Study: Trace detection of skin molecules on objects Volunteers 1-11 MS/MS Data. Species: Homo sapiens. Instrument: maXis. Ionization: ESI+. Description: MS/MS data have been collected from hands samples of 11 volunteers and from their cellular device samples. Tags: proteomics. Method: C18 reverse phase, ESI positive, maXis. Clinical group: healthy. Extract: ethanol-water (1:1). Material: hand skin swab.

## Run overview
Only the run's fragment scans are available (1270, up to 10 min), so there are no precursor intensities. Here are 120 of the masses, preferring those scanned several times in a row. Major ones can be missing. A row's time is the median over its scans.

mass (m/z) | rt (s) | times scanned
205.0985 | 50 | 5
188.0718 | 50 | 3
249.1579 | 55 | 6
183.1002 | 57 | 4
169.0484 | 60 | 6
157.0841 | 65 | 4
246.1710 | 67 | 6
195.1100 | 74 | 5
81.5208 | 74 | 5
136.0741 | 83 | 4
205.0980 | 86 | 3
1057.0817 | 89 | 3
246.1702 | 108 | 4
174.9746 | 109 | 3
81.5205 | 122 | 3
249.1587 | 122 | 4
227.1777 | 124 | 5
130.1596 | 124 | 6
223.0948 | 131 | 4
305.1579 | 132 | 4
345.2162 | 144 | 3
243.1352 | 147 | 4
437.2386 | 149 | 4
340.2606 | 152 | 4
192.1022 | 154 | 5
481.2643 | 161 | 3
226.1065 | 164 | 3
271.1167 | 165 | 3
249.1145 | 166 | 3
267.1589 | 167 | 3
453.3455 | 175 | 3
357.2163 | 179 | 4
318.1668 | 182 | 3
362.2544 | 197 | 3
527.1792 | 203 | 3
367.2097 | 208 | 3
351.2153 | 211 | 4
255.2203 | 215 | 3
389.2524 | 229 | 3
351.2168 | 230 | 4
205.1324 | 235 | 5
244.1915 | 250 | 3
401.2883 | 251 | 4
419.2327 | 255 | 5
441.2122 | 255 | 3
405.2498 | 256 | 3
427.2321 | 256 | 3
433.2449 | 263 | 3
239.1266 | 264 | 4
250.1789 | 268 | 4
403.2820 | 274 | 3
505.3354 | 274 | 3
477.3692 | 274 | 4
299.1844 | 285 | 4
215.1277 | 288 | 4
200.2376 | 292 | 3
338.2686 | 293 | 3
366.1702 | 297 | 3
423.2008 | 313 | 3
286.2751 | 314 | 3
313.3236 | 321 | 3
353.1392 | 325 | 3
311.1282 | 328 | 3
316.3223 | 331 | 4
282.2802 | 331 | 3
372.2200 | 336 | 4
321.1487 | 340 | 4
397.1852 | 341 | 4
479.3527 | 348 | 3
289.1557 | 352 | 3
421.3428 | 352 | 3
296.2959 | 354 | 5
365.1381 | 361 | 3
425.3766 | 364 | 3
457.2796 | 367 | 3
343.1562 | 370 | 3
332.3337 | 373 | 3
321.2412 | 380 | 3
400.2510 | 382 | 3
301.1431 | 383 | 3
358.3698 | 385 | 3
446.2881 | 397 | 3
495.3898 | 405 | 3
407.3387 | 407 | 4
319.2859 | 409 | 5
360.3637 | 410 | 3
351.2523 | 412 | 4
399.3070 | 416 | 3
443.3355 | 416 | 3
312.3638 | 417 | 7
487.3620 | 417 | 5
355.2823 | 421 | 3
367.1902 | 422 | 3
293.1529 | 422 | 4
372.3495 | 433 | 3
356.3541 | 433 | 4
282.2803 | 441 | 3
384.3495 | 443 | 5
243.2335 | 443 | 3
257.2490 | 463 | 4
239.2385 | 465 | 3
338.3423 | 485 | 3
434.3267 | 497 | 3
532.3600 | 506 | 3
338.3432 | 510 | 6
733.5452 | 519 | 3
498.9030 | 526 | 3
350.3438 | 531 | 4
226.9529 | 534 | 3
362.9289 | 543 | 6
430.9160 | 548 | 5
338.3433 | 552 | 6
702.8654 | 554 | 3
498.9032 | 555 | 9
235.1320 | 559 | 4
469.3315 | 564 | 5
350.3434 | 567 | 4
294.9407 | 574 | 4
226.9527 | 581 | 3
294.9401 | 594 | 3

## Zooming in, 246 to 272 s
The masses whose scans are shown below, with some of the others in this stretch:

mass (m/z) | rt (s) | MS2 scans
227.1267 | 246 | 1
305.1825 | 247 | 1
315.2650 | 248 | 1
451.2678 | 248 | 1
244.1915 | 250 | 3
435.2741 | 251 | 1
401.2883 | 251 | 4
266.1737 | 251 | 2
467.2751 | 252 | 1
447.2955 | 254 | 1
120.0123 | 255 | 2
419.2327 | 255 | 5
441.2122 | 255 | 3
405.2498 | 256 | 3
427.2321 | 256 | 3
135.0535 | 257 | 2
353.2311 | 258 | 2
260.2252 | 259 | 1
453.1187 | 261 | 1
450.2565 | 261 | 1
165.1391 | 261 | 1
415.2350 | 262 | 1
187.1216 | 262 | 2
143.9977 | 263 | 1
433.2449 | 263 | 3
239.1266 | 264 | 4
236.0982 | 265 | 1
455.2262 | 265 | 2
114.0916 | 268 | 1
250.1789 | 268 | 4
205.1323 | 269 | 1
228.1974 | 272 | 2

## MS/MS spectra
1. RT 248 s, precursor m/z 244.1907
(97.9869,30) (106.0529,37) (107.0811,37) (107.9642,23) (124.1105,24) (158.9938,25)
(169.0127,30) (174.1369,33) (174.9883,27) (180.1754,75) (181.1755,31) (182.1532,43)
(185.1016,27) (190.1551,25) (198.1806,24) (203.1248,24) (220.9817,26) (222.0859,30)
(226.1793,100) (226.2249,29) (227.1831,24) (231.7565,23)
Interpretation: Unknown.

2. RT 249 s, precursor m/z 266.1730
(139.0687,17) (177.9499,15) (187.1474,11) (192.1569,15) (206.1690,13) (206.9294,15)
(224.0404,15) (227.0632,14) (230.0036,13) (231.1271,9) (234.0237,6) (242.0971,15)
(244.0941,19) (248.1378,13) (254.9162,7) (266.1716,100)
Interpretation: Best ion formula, uncertain: C13H25NNaO3+. Another ion of the same compound would help confirm this.

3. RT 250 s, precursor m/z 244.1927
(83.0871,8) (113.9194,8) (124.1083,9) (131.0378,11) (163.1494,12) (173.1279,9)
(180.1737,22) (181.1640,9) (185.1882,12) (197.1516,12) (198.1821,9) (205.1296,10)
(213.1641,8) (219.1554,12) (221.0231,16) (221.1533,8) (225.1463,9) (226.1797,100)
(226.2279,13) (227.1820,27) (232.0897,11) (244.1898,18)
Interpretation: Ion C13H26NO3+, likely [M+H]+ of C13H25NO3; structure open.

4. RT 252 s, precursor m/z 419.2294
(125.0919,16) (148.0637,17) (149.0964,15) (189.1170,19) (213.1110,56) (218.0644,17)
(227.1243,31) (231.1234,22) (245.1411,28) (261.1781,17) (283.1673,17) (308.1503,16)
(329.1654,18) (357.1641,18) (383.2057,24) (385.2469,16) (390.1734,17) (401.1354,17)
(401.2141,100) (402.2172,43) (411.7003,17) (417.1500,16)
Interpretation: Precursor loses H2O to 401.2141, 2 H2O to 383.2057. Low-mass fragments fit 149.0964 C10H13O+.

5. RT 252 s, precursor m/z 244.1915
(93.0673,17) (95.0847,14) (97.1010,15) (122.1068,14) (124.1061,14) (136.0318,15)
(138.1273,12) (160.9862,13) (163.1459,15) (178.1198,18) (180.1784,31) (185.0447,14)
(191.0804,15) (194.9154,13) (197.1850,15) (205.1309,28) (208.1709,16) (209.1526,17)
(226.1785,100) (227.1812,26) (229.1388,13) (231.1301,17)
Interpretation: Ion C13H26NO3+, likely [M+H]+ of C13H25NO3; structure open. Much of the strong signal is not assigned to this ion.

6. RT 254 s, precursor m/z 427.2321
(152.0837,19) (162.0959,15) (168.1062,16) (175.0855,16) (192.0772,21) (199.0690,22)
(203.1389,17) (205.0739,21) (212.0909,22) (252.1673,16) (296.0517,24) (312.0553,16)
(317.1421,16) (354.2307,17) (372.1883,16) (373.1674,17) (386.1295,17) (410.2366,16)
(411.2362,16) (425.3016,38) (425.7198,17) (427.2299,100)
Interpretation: Best ion formula, uncertain: C21H34F2NaO5+. Another ion of the same compound would help confirm this. Much of the strong signal is not assigned to this ion.

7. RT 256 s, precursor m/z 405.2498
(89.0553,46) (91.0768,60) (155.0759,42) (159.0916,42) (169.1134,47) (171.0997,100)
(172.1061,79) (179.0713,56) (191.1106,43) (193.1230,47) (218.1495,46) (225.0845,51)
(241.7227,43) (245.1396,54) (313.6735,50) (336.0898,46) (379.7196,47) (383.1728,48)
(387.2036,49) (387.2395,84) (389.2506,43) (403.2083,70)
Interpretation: Best ion formula, uncertain: C21H35F2O5+. This scan alone may not settle the call. Much of the strong signal is not assigned to this ion.

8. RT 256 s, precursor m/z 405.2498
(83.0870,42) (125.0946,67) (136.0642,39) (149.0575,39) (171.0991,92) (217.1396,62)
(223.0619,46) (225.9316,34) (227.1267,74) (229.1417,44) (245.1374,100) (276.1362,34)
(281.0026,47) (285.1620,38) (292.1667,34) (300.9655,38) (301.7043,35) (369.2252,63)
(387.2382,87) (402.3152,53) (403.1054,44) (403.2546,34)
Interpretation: Best ion formula, uncertain: C21H35F2O5+. This scan alone may not settle the call.

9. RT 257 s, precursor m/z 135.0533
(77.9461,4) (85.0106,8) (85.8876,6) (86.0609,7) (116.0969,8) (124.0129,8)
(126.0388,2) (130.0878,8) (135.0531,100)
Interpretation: Best ion formula, uncertain: C5H8N2NaO+. Another ion of the same compound would help confirm this.

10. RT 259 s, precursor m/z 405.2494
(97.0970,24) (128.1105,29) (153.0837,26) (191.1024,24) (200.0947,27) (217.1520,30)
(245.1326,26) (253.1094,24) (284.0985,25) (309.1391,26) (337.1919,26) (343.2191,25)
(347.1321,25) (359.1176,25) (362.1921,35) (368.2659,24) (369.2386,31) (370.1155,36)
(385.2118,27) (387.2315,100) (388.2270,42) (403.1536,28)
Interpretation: Best ion formula, uncertain: C21H35F2O5+. This scan alone may not settle the call. Much of the strong signal is not assigned to this ion.

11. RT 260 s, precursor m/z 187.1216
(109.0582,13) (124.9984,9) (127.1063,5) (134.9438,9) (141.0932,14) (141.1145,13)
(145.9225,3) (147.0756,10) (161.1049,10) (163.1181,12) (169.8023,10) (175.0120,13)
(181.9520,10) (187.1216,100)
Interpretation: Precursor loses CH2O2 to 141.1145.

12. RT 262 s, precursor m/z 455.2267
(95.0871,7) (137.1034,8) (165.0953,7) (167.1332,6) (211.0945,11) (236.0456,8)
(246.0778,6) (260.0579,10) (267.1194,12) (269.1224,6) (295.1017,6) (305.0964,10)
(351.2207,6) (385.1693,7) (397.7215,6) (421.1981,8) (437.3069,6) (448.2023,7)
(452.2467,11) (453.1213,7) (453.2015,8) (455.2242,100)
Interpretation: Best ion formula, uncertain: C21H36NaO9+. Another ion of the same compound would help confirm this.

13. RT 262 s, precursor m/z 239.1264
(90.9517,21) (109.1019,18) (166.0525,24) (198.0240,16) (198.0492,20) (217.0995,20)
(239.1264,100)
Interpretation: Best ion formula, uncertain: C11H20NaO4+. Another ion of the same compound would help confirm this.

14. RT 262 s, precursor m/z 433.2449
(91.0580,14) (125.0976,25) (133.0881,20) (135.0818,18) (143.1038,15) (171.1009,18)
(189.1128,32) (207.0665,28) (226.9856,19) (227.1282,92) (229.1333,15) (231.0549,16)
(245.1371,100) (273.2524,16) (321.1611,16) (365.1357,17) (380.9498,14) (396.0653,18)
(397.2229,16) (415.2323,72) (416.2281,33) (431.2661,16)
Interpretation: The ion is C21H37O9+. This scan alone may not settle the call.

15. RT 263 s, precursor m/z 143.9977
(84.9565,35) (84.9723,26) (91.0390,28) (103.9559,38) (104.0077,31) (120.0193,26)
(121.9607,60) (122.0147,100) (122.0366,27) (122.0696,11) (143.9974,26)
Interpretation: Reads as inorganic or metal-containing ion. This scan alone may not settle the call. Confidence 0.68.

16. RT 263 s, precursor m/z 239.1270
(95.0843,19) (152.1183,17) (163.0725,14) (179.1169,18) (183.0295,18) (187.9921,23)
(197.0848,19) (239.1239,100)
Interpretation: Best ion formula, uncertain: C11H20NaO4+. Another ion of the same compound would help confirm this.

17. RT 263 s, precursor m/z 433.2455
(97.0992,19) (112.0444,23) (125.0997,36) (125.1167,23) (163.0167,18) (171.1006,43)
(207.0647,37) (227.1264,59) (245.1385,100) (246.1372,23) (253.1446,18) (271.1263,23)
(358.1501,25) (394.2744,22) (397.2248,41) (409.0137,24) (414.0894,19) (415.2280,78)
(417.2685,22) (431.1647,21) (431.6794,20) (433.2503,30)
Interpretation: Best ion formula, uncertain: C21H37O9+.

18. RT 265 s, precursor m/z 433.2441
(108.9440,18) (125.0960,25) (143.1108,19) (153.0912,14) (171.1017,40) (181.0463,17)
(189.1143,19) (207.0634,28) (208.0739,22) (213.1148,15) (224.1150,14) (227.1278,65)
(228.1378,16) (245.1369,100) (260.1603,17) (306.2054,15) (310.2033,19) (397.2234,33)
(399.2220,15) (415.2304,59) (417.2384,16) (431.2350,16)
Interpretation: The ion is C21H37O9+. This scan alone may not settle the call.

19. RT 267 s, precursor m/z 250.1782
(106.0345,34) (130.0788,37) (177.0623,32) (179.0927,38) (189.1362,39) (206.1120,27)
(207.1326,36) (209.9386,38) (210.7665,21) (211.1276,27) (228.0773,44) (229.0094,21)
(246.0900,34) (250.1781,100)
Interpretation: Best ion formula, uncertain: C13H25NNaO2+. Another ion of the same compound would help confirm this. Much of the strong signal is not assigned to this ion.

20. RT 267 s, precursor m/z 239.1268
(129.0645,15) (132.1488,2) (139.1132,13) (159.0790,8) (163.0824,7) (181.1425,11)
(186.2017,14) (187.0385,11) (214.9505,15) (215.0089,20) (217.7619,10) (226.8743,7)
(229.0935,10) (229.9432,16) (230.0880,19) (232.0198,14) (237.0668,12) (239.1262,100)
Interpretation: Best ion formula, uncertain: C11H20NaO4+. Another ion of the same compound would help confirm this. Much of the strong signal is not assigned to this ion.

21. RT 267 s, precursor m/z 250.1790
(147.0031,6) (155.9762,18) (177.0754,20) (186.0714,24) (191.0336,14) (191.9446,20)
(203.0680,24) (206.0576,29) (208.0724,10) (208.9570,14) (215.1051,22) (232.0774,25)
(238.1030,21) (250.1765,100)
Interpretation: The ion is C13H25NNaO2+. Another ion of the same compound would help confirm this. Much of the strong signal is not assigned to this ion.

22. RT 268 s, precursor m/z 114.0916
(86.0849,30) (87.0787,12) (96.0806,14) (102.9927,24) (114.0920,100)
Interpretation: Best ion formula, uncertain: C6H12NO+. This scan alone may not settle the call.

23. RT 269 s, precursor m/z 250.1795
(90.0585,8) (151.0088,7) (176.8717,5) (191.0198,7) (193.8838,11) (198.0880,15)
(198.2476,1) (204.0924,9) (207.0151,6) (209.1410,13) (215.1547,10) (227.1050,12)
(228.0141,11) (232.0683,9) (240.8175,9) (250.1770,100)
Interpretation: The ion is C13H25NNaO2+. Another ion of the same compound would help confirm this.

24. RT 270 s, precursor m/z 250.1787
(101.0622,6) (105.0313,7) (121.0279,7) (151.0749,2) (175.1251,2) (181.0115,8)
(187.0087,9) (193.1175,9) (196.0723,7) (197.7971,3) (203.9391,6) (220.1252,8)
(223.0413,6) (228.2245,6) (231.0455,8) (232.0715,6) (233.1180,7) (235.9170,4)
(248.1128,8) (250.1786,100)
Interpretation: Best ion formula, uncertain: C13H25NNaO2+. Another ion of the same compound would help confirm this.

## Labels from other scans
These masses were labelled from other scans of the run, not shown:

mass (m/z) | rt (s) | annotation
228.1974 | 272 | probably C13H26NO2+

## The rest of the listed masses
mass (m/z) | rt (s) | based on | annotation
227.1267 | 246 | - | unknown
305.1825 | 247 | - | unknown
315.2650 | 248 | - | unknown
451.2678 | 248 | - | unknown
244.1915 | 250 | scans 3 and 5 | probably C13H25NO3 [M+H]+
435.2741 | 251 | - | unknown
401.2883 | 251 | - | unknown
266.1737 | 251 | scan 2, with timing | probably [M+Na]+ of the molecule that gives 244.1915 (C13H25NO3)
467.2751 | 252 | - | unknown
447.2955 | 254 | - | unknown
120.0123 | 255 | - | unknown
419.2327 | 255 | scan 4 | unknown
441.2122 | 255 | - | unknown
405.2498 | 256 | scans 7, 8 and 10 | tentatively C21H35F2O5+ (the spectrum may be mixed)
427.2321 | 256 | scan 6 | tentatively C21H34F2NaO5+ (the spectrum may be mixed)
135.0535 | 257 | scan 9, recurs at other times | tentatively C5H8N2NaO+ (perhaps background, or a peak's tail)
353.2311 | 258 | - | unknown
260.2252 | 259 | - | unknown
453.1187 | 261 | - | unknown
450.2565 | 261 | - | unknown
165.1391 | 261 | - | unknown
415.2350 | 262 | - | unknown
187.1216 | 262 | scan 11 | unknown
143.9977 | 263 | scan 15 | probably an inorganic or metal-containing ion
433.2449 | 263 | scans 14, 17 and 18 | probably C21H37O9+
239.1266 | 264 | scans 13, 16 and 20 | tentatively C11H20NaO4+
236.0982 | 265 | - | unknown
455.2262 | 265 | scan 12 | tentatively C21H36NaO9+
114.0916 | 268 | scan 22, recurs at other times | tentatively C6H12NO+ (perhaps background, or a peak's tail)
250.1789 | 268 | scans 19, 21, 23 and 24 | tentatively C13H25NNaO2+ (the spectrum may be mixed)
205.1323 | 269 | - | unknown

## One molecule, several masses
- At 250 s, 2 masses probably come from one molecule, C13H25NO3: 244.1915 [M+H]+ and 266.1737 [M+Na]+.